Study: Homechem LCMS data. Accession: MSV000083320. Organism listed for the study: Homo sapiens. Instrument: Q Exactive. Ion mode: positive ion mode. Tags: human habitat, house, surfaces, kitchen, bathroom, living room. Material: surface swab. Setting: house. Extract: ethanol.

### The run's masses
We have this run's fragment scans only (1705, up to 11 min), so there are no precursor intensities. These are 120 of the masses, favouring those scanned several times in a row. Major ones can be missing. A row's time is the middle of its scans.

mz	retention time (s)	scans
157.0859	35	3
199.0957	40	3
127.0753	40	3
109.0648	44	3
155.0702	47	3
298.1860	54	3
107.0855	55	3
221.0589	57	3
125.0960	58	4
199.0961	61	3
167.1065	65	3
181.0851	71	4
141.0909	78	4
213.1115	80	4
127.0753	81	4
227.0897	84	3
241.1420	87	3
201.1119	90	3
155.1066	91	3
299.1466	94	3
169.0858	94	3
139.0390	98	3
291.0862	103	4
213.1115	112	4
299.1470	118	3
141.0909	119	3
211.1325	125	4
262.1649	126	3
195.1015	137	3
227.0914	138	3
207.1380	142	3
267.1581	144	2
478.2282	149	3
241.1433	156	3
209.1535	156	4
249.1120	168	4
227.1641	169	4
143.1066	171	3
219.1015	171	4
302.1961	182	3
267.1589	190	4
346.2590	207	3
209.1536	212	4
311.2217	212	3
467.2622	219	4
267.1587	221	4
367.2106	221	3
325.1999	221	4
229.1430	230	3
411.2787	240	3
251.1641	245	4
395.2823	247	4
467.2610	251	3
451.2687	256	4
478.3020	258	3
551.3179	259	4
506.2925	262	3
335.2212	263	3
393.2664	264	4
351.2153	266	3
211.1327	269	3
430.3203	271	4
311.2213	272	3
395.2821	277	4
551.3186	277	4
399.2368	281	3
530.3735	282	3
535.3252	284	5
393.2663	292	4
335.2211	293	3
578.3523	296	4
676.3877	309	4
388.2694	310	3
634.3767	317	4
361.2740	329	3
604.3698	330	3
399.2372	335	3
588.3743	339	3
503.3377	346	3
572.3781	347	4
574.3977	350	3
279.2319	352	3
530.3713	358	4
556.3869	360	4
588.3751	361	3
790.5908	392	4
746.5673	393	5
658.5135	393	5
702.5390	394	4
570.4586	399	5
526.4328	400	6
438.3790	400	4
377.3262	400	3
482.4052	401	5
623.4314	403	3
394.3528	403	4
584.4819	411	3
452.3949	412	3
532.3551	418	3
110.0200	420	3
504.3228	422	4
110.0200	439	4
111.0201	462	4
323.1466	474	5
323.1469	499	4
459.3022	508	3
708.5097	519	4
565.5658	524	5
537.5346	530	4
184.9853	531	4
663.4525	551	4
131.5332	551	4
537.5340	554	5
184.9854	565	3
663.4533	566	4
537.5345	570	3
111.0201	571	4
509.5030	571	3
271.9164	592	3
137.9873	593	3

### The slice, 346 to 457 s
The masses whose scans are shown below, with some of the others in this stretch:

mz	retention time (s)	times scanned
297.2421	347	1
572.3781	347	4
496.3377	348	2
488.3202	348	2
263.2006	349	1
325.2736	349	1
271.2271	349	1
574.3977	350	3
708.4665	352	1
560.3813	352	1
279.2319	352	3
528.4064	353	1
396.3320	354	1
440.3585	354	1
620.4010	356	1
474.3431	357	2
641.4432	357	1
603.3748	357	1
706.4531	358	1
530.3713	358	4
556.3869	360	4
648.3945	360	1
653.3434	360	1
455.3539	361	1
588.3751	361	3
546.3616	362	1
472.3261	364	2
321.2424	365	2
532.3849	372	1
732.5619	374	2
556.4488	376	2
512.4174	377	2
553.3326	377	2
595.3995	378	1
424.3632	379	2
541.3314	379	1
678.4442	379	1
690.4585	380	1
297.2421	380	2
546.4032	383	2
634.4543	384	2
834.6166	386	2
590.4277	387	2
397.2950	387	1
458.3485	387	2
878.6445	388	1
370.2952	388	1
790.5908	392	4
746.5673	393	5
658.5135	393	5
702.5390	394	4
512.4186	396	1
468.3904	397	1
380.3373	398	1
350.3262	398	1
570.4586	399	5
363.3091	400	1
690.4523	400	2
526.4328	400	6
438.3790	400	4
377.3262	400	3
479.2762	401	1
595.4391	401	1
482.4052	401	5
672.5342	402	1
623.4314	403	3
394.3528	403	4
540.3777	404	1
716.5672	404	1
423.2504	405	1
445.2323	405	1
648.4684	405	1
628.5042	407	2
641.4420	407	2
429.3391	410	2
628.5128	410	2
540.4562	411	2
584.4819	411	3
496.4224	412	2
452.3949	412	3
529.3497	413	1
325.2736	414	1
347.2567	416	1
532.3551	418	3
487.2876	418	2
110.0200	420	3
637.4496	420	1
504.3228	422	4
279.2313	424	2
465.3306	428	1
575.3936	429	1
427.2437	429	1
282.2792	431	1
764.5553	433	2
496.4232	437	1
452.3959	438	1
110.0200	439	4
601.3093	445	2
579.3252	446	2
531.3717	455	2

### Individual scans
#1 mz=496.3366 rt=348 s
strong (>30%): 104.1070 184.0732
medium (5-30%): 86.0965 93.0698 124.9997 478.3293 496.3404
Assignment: By mass alone: 104.1070 C5H14NO+, 93.0698 C7H9+, 86.0965 C5H12N+. Commonly read as 104.1070 (choline), though other structures fit.

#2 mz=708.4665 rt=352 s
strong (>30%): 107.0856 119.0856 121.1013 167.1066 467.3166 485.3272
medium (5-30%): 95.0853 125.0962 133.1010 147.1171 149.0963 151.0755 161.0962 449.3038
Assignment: By mass alone: 151.0755 C9H11O2+, 149.0963 C10H13O+, 147.1171 C11H15+, 119.0856 C9H11+, 107.0856 C8H11+, 95.0853 C7H11+.

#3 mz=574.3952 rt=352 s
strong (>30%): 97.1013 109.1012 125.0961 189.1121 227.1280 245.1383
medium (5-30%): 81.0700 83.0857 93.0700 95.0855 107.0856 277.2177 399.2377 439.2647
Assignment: Formula candidates: C30H56NO9+ 0.80. Assuming C30H56NO9+: assigned product ions: 399.2377 C21H35O7+, 245.1383 C12H21O5+, 227.1280 C12H19O4+, 189.1121 C9H17O4+, 109.1012 C8H13+, 107.0856 C8H11+, 97.1013 C7H13+, 95.0855 C7H11+, 93.0700 C7H9+, 83.0857 C6H11+, 81.0700 C6H9+.

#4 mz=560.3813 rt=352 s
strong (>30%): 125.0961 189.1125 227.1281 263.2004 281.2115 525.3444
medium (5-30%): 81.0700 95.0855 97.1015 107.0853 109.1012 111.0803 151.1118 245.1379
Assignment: Tentative composition C29H54NO9+.
Annotated peaks:
- 281.2115: C17H29O3+
- 263.2004: C17H27O2+
- 245.1379: C12H21O5+
- 227.1281: C12H19O4+
- 189.1125: C9H17O4+
- 151.1118: C10H15O+
- 111.0803: C7H11O+
- 109.1012: C8H13+
- 107.0853: C8H11+
- 97.1015: C7H13+
- 95.0855: C7H11+
- 81.0700: C6H9+

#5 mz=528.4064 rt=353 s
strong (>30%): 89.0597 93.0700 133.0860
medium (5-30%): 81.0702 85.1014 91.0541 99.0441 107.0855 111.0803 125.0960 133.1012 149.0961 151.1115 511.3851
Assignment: By mass alone: 151.1115 C10H15O+, 149.0961 C10H13O+, 111.0803 C7H11O+, 107.0855 C8H11+, 99.0441 C5H7O2+, 93.0700 C7H9+, 91.0541 C7H7+, 89.0597 C4H9O2+, 85.1014 C6H13+, 81.0702 C6H9+. Commonly read as 89.0597 (polyethylene glycol unit), though other structures fit.

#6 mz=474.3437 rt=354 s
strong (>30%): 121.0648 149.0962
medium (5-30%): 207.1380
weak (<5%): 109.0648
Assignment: By mass alone: 149.0962 C10H13O+, 121.0648 C8H9O+. Formula candidates: C25H48NO7+ 0.23.

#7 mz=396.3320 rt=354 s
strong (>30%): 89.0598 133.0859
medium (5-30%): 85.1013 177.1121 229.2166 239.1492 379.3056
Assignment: [M+NH4]+ of C20H42O6; a weak lead is 2-[2-[2-[2-(2-decoxyethoxy)ethoxy]ethoxy]ethoxy]ethanol, CCCCCCCCCCOCCOCCOCCOCCOCCO or something close to it. Class: Organooxygen compounds.
Annotated peaks:
- 379.3056: C20H43O6+ loss of NH3
- 239.1492: C10H23O6+
- 177.1121: C8H17O4+
- 89.0598: C4H9O2+
- 85.1013: C6H13+

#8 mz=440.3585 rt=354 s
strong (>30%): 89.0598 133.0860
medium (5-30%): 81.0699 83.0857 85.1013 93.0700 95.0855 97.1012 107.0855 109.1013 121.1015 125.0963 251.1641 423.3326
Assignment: C22H50NO7+; most likely C22H46O7 as [M+NH4]+. No structure assigned. This scan alone may not settle the call.
Candidates for C22H46O7 [M+NH4]+, with the chance of each:
- 0.41 CCCCCCCCCCOCCOCCOCCOCCOCCOCCO
- 0.05 CC(C)CCCCCCCOCCOCCOCCOCCOCCOCCO
- 0.54 something else
Annotated peaks:
- 423.3326: C22H47O7+ loss of NH3
- 109.1013: C8H13+
- 107.0855: C8H11+
- 97.1012: C7H13+
- 95.0855: C7H11+
- 93.0700: C7H9+
- 89.0598: C4H9O2+
- 85.1013: C6H13+
- 83.0857: C6H11+
- 81.0699: C6H9+

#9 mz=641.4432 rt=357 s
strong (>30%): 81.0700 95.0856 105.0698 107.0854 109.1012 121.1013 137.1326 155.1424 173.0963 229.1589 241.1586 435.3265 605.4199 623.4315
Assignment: Tentative composition C39H61O7+. This ion alone may not settle the call.
Annotated peaks:
- 623.4315: C39H59O6+ loss of H2O
- 605.4199: C39H57O5+ loss of 2 H2O
- 435.3265: C30H43O2+
- 241.1586: C17H21O+
- 229.1589: C16H21O+
- 173.0963: C12H13O+
- 155.1424: C10H19O+
- 137.1326: C10H17+
- 109.1012: C8H13+
- 107.0854: C8H11+
- 105.0698: C8H9+
- 95.0856: C7H11+
- 81.0700: C6H9+

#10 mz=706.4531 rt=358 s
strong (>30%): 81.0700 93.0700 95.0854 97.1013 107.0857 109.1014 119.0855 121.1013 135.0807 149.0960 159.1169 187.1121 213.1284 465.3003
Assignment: By mass alone: 159.1169 C12H15+, 149.0960 C10H13O+, 119.0855 C9H11+, 109.1014 C8H13+, 107.0857 C8H11+, 97.1013 C7H13+, 95.0854 C7H11+, 93.0700 C7H9+, 81.0700 C6H9+. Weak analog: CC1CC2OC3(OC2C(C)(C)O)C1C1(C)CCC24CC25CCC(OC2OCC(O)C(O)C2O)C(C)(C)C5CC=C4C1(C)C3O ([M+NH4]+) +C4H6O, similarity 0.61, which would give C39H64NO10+.

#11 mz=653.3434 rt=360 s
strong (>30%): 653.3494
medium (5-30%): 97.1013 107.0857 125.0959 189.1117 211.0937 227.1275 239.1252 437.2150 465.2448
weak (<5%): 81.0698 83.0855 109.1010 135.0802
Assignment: By mass alone: 109.1010 C8H13+, 107.0857 C8H11+, 97.1013 C7H13+, 83.0855 C6H11+, 81.0698 C6H9+.

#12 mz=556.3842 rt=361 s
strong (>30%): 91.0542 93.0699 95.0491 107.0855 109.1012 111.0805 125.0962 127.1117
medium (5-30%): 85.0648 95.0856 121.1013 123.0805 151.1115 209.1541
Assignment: Tentative composition C30H54NO8+. This ion alone may not settle the call.
Annotated peaks:
- 209.1541: C13H21O2+
- 151.1115: C10H15O+
- 127.1117: C8H15O+
- 111.0805: C7H11O+
- 109.1012: C8H13+
- 107.0855: C8H11+
- 95.0856: C7H11+
- 95.0491: C6H7O+
- 93.0699: C7H9+
- 91.0542: C7H7+
- 85.0648: C5H9O+

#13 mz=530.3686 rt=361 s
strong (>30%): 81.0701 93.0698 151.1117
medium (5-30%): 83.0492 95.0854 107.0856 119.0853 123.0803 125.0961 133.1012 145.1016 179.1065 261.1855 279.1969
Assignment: Formula candidates: C28H52NO8+ 0.78. Assuming C28H52NO8+: assigned product ions: 261.1855 C17H25O2+, 179.1065 C11H15O2+, 151.1117 C10H15O+, 145.1016 C11H13+, 119.0853 C9H11+, 107.0856 C8H11+, 95.0854 C7H11+, 93.0698 C7H9+, 83.0492 C5H7O+, 81.0701 C6H9+. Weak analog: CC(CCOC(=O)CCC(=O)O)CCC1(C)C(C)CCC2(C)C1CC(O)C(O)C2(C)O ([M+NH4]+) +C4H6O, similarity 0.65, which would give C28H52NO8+.

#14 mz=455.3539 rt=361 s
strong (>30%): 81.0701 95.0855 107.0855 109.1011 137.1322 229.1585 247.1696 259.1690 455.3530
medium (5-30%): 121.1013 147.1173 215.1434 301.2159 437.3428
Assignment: Composition C30H47O3+; not identified further. This scan alone may not settle the call.
Annotated peaks:
- 455.3530: precursor
- 437.3428: C30H45O2+ loss of H2O
- 301.2159: C20H29O2+
- 259.1690: C17H23O2+
- 247.1696: C16H23O2+
- 229.1585: C16H21O+
- 215.1434: C15H19O+
- 147.1173: C11H15+
- 137.1322: C10H17+
- 109.1011: C8H13+
- 107.0855: C8H11+
- 95.0855: C7H11+
- 81.0701: C6H9+

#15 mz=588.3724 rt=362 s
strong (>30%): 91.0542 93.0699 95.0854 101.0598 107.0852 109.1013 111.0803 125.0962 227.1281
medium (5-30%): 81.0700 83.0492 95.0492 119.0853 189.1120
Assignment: Tentative composition C30H54NO10+. This ion alone may not settle the call.
Annotated peaks:
- 227.1281: C12H19O4+
- 189.1120: C9H17O4+
- 119.0853: C9H11+
- 111.0803: C7H11O+
- 109.1013: C8H13+
- 107.0852: C8H11+
- 101.0598: C5H9O2+
- 95.0854: C7H11+
- 95.0492: C6H7O+
- 93.0699: C7H9+
- 91.0542: C7H7+
- 83.0492: C5H7O+
- 81.0700: C6H9+

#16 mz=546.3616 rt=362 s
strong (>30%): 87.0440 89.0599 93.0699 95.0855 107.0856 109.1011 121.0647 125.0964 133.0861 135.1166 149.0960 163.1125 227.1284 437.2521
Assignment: Tentative composition C28H52NO9+. This scan alone may not settle the call.
Candidates for C28H48O9 [M+NH4]+, with the chance of each:
- 0.14 CC(C)(C)CC(C)(C)c1ccc(OCCOCCOCCOCCOCCOCCOCC(=O)O)cc1 (in silico)
- 0.04 CCCCCCCCc1ccc(OCCOCCOCCOCCOCCOCCOCC(=O)O)cc1
- 0.82 something else
Annotated peaks:
- 227.1284: C12H19O4+
- 163.1125: C11H15O+
- 149.0960: C10H13O+
- 135.1166: C10H15+
- 121.0647: C8H9O+
- 109.1011: C8H13+
- 107.0856: C8H11+
- 95.0855: C7H11+
- 93.0699: C7H9+
- 89.0599: C4H9O2+
- 87.0440: C4H7O2+

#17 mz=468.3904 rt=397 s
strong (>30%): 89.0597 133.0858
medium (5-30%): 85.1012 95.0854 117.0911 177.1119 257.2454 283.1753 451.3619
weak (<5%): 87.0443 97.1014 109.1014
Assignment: C24H54NO7+; most likely C24H50O7 as [M+NH4]+. No structure assigned. Class: Organooxygen compounds.
Candidates for C24H50O7 [M+NH4]+, with the chance of each:
- 0.38 Hexaethylene glycol monododecyl ether, CCCCCCCCCCCCOCCOCCOCCOCCOCCOCCO
- 0.05 CCCCCCCCCCC(C)OCCOCCOCCOCCOCCOCCO (in silico)
- 0.57 something else
Annotated peaks:
- 451.3619: C24H51O7+ loss of NH3
- 283.1753: C12H27O7+
- 117.0911: C6H13O2+
- 109.1014: C8H13+
- 97.1014: C7H13+
- 95.0854: C7H11+
- 87.0443: C4H7O2+
- 85.1012: C6H13+

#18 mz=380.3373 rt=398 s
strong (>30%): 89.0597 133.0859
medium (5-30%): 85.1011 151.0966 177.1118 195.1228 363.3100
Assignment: Likely 3,6,9,12-Tetraoxatetracosan-1-ol, CCCCCCCCCCCCOCCOCCOCCOCCO or a close isomer (C20H42O5, [M+NH4]+). Class: Organooxygen compounds.
Annotated peaks:
- 363.3100: C20H43O5+ loss of NH3
- 195.1228: C8H19O5+
- 151.0966: C6H15O4+
- 85.1011: C6H13+

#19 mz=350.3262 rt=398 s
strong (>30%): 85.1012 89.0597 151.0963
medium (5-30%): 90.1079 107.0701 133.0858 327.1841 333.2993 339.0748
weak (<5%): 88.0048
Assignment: [M+NH4]+ of C19H40O4; a weak lead is 2-[2-(2-tridecoxyethoxy)ethoxy]ethanol, CCCCCCCCCCCCCOCCOCCOCCO or something close to it. Class: Organooxygen compounds.
Annotated peaks:
- 333.2993: C19H41O4+ loss of NH3
- 151.0963: C6H15O4+
- 107.0701: C4H11O3+
- 85.1012: C6H13+

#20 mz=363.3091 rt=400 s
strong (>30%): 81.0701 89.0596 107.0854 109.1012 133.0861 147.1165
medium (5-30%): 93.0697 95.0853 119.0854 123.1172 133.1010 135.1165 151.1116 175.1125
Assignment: C20H43O5+; most likely C20H42O5 as [M+H]+. No structure assigned. This scan alone may not settle the call.
Candidates for C20H42O5 [M+H]+, with the chance of each:
- 0.13 CCCCCCCCCCOCC(C)OCC(C)OCCOCCO (in silico)
- 0.87 something else
Annotated peaks:
- 151.1116: C10H15O+
- 147.1165: C11H15+
- 135.1165: C10H15+
- 123.1172: C9H15+
- 119.0854: C9H11+
- 109.1012: C8H13+
- 107.0854: C8H11+
- 95.0853: C7H11+
- 93.0697: C7H9+
- 81.0701: C6H9+

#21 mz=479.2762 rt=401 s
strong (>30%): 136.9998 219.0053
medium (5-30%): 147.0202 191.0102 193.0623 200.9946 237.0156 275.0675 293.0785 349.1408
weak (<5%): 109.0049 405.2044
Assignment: Formula candidates: C23H44O8P+ 0.78; C28H40NaO5+ 0.10. Top candidate: [M+H]+ of C23H43O8P. Assuming C23H44O8P+: assigned product ions: 405.2044 C19H34O7P+, 349.1408 C15H26O7P+, 293.0785 C11H18O7P+, 237.0156 C7H10O7P+, 219.0053 C7H8O6P+, 200.9946 C7H6O5P+, 193.0623 C7H14O4P+, 191.0102 C6H8O5P+, 147.0202 C5H8O3P+, 136.9998 C3H6O4P+, 109.0049 C2H6O3P+.

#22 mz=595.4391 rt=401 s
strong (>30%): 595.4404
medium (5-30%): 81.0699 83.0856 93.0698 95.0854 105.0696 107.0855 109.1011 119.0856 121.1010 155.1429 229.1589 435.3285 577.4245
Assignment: By mass alone: 155.1429 C10H19O+, 119.0856 C9H11+, 109.1011 C8H13+, 107.0855 C8H11+, 105.0696 C8H9+, 95.0854 C7H11+, 93.0698 C7H9+, 83.0856 C6H11+, 81.0699 C6H9+.

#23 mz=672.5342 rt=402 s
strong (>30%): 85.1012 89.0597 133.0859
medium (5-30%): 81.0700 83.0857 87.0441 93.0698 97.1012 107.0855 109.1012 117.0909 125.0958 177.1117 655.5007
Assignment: By mass alone: 117.0909 C6H13O2+, 109.1012 C8H13+, 107.0855 C8H11+, 97.1012 C7H13+, 93.0698 C7H9+, 89.0597 C4H9O2+, 87.0441 C4H7O2+, 85.1012 C6H13+, 83.0857 C6H11+, 81.0700 C6H9+. Commonly read as 89.0597 (polyethylene glycol unit), though other structures fit.

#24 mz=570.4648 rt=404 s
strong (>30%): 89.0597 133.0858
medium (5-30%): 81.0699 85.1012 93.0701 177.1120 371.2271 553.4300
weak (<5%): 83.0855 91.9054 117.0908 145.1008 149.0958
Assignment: By mass alone: 93.0701 C7H9+, 89.0597 C4H9O2+, 85.1012 C6H13+, 81.0699 C6H9+. Commonly read as 89.0597 (polyethylene glycol unit), though other structures fit.

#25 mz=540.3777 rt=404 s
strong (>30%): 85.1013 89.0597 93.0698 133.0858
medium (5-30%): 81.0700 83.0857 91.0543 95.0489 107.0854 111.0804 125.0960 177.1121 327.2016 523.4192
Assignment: By mass alone: 111.0804 C7H11O+, 107.0854 C8H11+, 95.0489 C6H7O+, 93.0698 C7H9+, 91.0543 C7H7+, 89.0597 C4H9O2+, 85.1013 C6H13+, 83.0857 C6H11+, 81.0700 C6H9+. Commonly read as 89.0597 (polyethylene glycol unit), though other structures fit.

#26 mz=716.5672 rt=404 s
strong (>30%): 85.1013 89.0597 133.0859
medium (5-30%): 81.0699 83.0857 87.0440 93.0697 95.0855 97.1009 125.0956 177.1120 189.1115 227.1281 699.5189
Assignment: Tentative composition C40H78NO9+. This spectrum alone may not be enough to confirm it.
Annotated peaks:
- 227.1281: C12H19O4+
- 189.1115: C9H17O4+
- 97.1009: C7H13+
- 95.0855: C7H11+
- 93.0697: C7H9+
- 87.0440: C4H7O2+
- 85.1013: C6H13+
- 83.0857: C6H11+
- 81.0699: C6H9+

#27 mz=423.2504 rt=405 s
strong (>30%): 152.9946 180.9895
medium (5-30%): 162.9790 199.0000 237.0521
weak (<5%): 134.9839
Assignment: [M+H]+ of C20H39O7P; best candidate, uncertain: dibutyl 2-dibutoxyphosphorylbutanedioate, CCCCOC(=O)CC(C(=O)OCCCC)P(=O)(OCCCC)OCCCC. Class: Organic phosphonic acids and derivatives.
Candidates for C20H39O7P [M+H]+, with the chance of each:
- 0.64 dibutyl 2-dibutoxyphosphorylbutanedioate, CCCCOC(=O)CC(C(=O)OCCCC)P(=O)(OCCCC)OCCCC
- 0.36 something else
Annotated peaks:
- 237.0521: C8H14O6P+
- 199.0000: C4H8O7P+
- 180.9895: C4H6O6P+
- 162.9790: C4H4O5P+
- 152.9946: C3H6O5P+
- 134.9839: C3H4O4P+

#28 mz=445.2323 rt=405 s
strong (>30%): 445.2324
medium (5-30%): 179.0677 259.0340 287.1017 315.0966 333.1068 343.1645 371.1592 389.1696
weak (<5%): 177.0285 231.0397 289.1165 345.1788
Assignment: Appears at about the same time as scan 27, and the two masses fit one molecule, C20H39O7P, as [M+H]+ there and [M+Na]+ here. [M+Na]+ of C20H39O7P; best candidate, uncertain: dibutyl 2-dibutoxyphosphorylbutanedioate, CCCCOC(=O)CC(C(=O)OCCCC)P(=O)(OCCCC)OCCCC.
Candidates for C20H39O7P [M+Na]+, with the chance of each:
- 0.54 dibutyl 2-dibutoxyphosphorylbutanedioate, CCCCOC(=O)CC(C(=O)OCCCC)P(=O)(OCCCC)OCCCC
- 0.06 CC(C)COC(=O)CC(C(=O)OCC(C)C)P(=O)(OCC(C)C)OCC(C)C (in silico)
- 0.40 something else
Annotated peaks:
- 445.2324: precursor
- 389.1696: C16H31NaO7P+ loss of C4H8
- 371.1592: C16H29NaO6P+ loss of C4H10O
- 345.1788: C15H31NaO5P+
- 343.1645: C15H29NaO5P+
- 333.1068: C12H23NaO7P+
- 315.0966: C12H21NaO6P+
- 289.1165: C11H23NaO5P+
- 287.1017: C11H21NaO5P+
- 259.0340: C8H13NaO6P+
- 231.0397: C7H13NaO5P+
- 179.0677: C8H12NaO3+
- 177.0285: C4H11NaO4P+

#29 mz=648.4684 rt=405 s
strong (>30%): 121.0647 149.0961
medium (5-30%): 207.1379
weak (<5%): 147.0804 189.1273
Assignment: C34H66NO10+; most likely C34H62O10 as [M+NH4]+. No structure assigned. This scan alone may not settle the call.
Annotated peaks:
- 207.1379: C13H19O2+
- 189.1273: C13H17O+
- 149.0961: C10H13O+
- 147.0804: C10H11O+
- 121.0647: C8H9O+

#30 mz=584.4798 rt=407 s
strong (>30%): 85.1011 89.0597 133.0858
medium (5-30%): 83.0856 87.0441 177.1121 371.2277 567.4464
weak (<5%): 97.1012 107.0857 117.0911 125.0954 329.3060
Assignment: By mass alone: 89.0597 C4H9O2+, 87.0441 C4H7O2+, 85.1011 C6H13+, 83.0856 C6H11+. Commonly read as 89.0597 (polyethylene glycol unit), though other structures fit.

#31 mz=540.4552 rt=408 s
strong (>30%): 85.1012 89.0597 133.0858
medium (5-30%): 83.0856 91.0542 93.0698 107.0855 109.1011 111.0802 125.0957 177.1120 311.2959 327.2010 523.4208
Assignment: By mass alone: 111.0802 C7H11O+, 109.1011 C8H13+, 107.0855 C8H11+, 93.0698 C7H9+, 91.0542 C7H7+, 89.0597 C4H9O2+, 85.1012 C6H13+, 83.0856 C6H11+. Commonly read as 89.0597 (polyethylene glycol unit), though other structures fit.

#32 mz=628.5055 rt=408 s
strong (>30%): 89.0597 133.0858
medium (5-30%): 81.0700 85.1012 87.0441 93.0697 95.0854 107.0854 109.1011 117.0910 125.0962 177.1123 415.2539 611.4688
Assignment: By mass alone: 117.0910 C6H13O2+, 109.1011 C8H13+, 107.0854 C8H11+, 95.0854 C7H11+, 93.0697 C7H9+, 89.0597 C4H9O2+, 87.0441 C4H7O2+, 85.1012 C6H13+, 81.0700 C6H9+. Commonly read as 89.0597 (polyethylene glycol unit), though other structures fit. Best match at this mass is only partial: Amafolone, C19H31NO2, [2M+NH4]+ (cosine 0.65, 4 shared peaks).

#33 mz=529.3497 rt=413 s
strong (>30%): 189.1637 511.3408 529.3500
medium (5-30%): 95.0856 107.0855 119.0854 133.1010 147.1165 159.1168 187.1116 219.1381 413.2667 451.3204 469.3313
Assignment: Tentative composition C30H50NaO6+. This scan alone may not settle the call.
Annotated peaks:
- 529.3500: precursor
- 511.3408: C30H48NaO5+ loss of H2O
- 469.3313: C30H45O4+
- 451.3204: C30H43O3+
- 413.2667: C24H38NaO4+
- 219.1381: C14H19O2+
- 189.1637: C14H21+
- 187.1116: C13H15O+
- 159.1168: C12H15+
- 147.1165: C11H15+
- 119.0854: C9H11+
- 107.0855: C8H11+
- 95.0856: C7H11+

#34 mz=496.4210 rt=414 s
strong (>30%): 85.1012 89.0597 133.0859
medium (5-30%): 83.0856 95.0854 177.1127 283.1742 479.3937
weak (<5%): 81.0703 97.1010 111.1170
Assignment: [M+NH4]+ of C26H54O7; a weak lead is 3,6,9,12,15,18-Hexaoxadotriacontan-1-ol, CCCCCCCCCCCCCCOCCOCCOCCOCCOCCOCCO or something close to it.
Annotated peaks:
- 479.3937: C26H55O7+ loss of NH3
- 283.1742: C12H27O7+
- 111.1170: C8H15+
- 97.1010: C7H13+
- 95.0854: C7H11+
- 85.1012: C6H13+
- 83.0856: C6H11+
- 81.0703: C6H9+

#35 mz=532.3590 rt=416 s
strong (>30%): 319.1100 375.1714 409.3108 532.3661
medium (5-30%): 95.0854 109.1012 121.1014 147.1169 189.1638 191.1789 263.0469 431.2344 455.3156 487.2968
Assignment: By mass alone: 147.1169 C11H15+, 109.1012 C8H13+, 95.0854 C7H11+.

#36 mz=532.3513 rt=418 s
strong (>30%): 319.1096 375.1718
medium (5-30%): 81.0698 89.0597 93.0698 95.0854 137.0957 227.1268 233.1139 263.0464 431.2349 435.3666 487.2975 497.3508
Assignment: Composition C24H54NO9S+; not identified further. This scan alone may not settle the call.

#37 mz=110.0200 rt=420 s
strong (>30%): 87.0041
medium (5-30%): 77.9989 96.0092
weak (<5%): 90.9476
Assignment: Reads as inorganic or metal-containing ion.

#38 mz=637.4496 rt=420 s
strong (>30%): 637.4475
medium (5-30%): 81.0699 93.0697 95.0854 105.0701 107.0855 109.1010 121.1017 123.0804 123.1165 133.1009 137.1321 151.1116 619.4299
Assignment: By mass alone: 151.1116 C10H15O+, 137.1321 C10H17+, 123.1165 C9H15+, 109.1010 C8H13+, 107.0855 C8H11+, 105.0701 C8H9+, 95.0854 C7H11+, 93.0697 C7H9+, 81.0699 C6H9+.

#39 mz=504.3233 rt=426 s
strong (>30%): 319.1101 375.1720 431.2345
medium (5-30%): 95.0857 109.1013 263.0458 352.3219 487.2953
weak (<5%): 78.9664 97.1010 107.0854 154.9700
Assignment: [M+NH4]+ of C29H43O4P; best candidate, uncertain: CC(C)(C)c1cc2c(c(C(C)(C)C)c1)OP(=O)(O)Oc1c(cc(C(C)(C)C)cc1C(C)(C)C)C2.
Candidates for C29H43O4P [M+NH4]+, with the chance of each:
- 0.62 CC(C)(C)c1cc2c(c(C(C)(C)C)c1)OP(=O)(O)Oc1c(cc(C(C)(C)C)cc1C(C)(C)C)C2
- 0.38 something else
Annotated peaks:
- 487.2953: C29H44O4P+ loss of NH3
- 431.2345: C25H36O4P+ loss of C4H11N
- 375.1720: C21H28O4P+
- 319.1101: C17H20O4P+
- 263.0458: C13H12O4P+
- 109.1013: C8H13+
- 107.0854: C8H11+
- 97.1010: C7H13+
- 95.0857: C7H11+

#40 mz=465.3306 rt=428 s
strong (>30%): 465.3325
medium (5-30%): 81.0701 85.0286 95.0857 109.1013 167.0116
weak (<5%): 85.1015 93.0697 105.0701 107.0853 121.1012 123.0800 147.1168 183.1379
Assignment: By mass alone: 147.1168 C11H15+, 109.1013 C8H13+, 107.0853 C8H11+, 105.0701 C8H9+, 95.0857 C7H11+, 93.0697 C7H9+, 85.1015 C6H13+, 85.0286 C4H5O2+, 81.0701 C6H9+.

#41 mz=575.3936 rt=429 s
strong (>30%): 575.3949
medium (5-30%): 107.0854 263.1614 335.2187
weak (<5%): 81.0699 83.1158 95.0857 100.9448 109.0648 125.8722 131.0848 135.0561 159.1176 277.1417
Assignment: By mass alone: 131.0848 C10H11+, 109.0648 C7H9O+, 107.0854 C8H11+, 95.0857 C7H11+, 81.0699 C6H9+.

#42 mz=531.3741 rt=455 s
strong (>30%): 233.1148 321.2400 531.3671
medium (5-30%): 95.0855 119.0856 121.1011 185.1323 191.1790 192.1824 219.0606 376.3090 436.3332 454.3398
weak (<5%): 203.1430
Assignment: By mass alone: 119.0856 C9H11+, 95.0855 C7H11+.

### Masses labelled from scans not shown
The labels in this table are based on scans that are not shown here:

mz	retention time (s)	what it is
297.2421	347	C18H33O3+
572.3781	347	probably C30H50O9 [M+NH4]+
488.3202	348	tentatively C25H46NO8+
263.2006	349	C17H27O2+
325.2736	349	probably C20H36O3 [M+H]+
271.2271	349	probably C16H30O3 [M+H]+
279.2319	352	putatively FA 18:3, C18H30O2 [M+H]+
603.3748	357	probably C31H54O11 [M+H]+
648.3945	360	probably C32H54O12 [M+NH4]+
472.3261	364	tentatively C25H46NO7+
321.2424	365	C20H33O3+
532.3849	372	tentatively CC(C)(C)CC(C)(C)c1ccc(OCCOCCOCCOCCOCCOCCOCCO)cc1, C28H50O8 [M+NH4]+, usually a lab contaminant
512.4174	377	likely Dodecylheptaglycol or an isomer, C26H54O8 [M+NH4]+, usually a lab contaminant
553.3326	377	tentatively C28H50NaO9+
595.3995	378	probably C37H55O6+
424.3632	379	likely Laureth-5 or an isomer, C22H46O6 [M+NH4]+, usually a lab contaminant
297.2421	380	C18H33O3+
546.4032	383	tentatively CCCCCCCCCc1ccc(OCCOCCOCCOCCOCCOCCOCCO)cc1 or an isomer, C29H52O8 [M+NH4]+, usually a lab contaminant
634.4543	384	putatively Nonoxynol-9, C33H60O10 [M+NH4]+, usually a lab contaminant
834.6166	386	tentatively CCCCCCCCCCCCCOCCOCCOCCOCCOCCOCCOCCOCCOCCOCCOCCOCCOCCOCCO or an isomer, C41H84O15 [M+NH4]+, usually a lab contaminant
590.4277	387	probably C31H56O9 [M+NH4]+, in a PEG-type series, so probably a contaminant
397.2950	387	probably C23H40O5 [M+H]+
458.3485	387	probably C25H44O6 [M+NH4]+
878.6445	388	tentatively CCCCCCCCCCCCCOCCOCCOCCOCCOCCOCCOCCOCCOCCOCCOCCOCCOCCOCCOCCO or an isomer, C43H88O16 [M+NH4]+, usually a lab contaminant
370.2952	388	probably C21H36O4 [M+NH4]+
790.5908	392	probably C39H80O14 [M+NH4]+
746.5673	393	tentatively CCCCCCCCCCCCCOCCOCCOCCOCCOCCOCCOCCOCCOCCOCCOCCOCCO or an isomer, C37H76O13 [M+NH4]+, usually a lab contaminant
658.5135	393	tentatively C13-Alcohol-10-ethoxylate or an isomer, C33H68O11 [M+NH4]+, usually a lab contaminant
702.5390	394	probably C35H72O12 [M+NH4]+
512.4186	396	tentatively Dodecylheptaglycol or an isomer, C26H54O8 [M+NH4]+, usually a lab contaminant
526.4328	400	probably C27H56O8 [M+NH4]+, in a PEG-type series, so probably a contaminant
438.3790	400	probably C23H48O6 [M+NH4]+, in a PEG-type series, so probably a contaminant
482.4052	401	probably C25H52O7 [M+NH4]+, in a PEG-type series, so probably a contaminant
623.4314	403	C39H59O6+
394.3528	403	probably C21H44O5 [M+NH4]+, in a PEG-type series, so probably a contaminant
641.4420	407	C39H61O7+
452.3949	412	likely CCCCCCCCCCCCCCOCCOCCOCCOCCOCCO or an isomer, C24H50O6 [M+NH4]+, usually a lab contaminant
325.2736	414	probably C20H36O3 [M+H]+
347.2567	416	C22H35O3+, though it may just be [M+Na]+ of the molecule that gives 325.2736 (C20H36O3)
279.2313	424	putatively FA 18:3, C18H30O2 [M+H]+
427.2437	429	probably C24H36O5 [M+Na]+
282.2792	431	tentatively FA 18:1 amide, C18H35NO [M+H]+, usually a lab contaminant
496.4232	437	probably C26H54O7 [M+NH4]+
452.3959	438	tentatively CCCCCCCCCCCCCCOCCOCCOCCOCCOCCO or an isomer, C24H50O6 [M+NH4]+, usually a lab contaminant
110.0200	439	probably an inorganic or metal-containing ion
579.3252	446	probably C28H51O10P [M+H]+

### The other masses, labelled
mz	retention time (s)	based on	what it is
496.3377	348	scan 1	not assigned
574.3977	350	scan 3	not assigned
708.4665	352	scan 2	not assigned
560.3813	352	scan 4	tentatively C29H54NO9+
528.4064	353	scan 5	not assigned
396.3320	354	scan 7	tentatively 2-[2-[2-[2-(2-decoxyethoxy)ethoxy]ethoxy]ethoxy]ethanol or an isomer, C20H42O6 [M+NH4]+, usually a lab contaminant
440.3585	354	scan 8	probably C22H46O7 [M+NH4]+
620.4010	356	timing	probably [M+NH4]+ of the molecule that gives 603.3748 (C31H54O11)
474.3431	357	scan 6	not assigned
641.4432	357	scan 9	tentatively C39H61O7+
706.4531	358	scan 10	not assigned
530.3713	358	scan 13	not assigned
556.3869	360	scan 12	tentatively C30H54NO8+
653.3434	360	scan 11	not assigned
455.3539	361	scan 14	probably C30H47O3+
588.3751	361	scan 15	tentatively C30H54NO10+
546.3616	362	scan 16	tentatively C28H52NO9+
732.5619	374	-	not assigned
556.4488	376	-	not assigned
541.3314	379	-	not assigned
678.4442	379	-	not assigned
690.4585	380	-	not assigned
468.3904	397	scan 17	probably C24H50O7 [M+NH4]+
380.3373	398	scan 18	likely 3,6,9,12-Tetraoxatetracosan-1-ol or an isomer, C20H42O5 [M+NH4]+, usually a lab contaminant
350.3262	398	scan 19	tentatively 2-[2-(2-tridecoxyethoxy)ethoxy]ethanol or an isomer, C19H40O4 [M+NH4]+, usually a lab contaminant
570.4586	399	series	probably a PEG-type polymer or detergent, in a series 44.026 Da apart in neutral mass
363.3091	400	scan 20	probably C20H42O5 [M+H]+
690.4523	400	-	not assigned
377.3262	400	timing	probably [M+H]+ of the molecule that gives 394.3528 (C21H44O5), in a PEG-type series, so probably a contaminant
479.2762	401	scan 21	not assigned
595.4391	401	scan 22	not assigned
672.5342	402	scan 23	not assigned
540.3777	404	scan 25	not assigned
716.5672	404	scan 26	tentatively C40H78NO9+
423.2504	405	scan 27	tentatively dibutyl 2-dibutoxyphosphorylbutanedioate, C20H39O7P [M+H]+, usually a lab contaminant
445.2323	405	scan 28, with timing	probably [M+Na]+ of the molecule that gives 423.2504 (tentatively dibutyl 2-dibutoxyphosphorylbutanedioate), usually a lab contaminant
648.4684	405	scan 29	probably C34H62O10 [M+NH4]+
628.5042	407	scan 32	not assigned
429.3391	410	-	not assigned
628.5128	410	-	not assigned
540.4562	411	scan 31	not assigned
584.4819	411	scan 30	not assigned
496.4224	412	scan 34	tentatively 3,6,9,12,15,18-Hexaoxadotriacontan-1-ol or an isomer, C26H54O7 [M+NH4]+, usually a lab contaminant
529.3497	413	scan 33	tentatively C30H50NaO6+
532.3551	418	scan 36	probably C24H54NO9S+
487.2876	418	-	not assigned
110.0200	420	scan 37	probably an inorganic or metal-containing ion
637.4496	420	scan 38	not assigned
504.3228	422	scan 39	tentatively CC(C)(C)c1cc2c(c(C(C)(C)C)c1)OP(=O)(O)Oc1c(cc(C(C)(C)C)cc1C(C)(C)C)C2, C29H43O4P [M+NH4]+, usually a lab contaminant
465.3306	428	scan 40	not assigned
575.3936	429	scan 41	not assigned
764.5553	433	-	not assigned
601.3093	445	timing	probably [M+Na]+ of the molecule that gives 579.3252 (C28H51O10P)
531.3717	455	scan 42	not assigned

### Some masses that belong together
- At 357 s, 2 masses probably come from one molecule, C31H54O11: 603.3748 [M+H]+ and 620.4010 [M+NH4]+.
- At 403 s, 2 masses probably come from one molecule, C21H44O5, in a PEG-type series, so probably a contaminant: 394.3528 [M+NH4]+ and 377.3262 [M+H]+.
- At 405 s, 2 masses probably come from one molecule, tentatively dibutyl 2-dibutoxyphosphorylbutanedioate (C20H39O7P), usually a lab contaminant: 423.2504 [M+H]+ and 445.2323 [M+Na]+.
- At 446 s, 2 masses probably come from one molecule, C28H51O10P: 579.3252 [M+H]+ and 601.3093 [M+Na]+.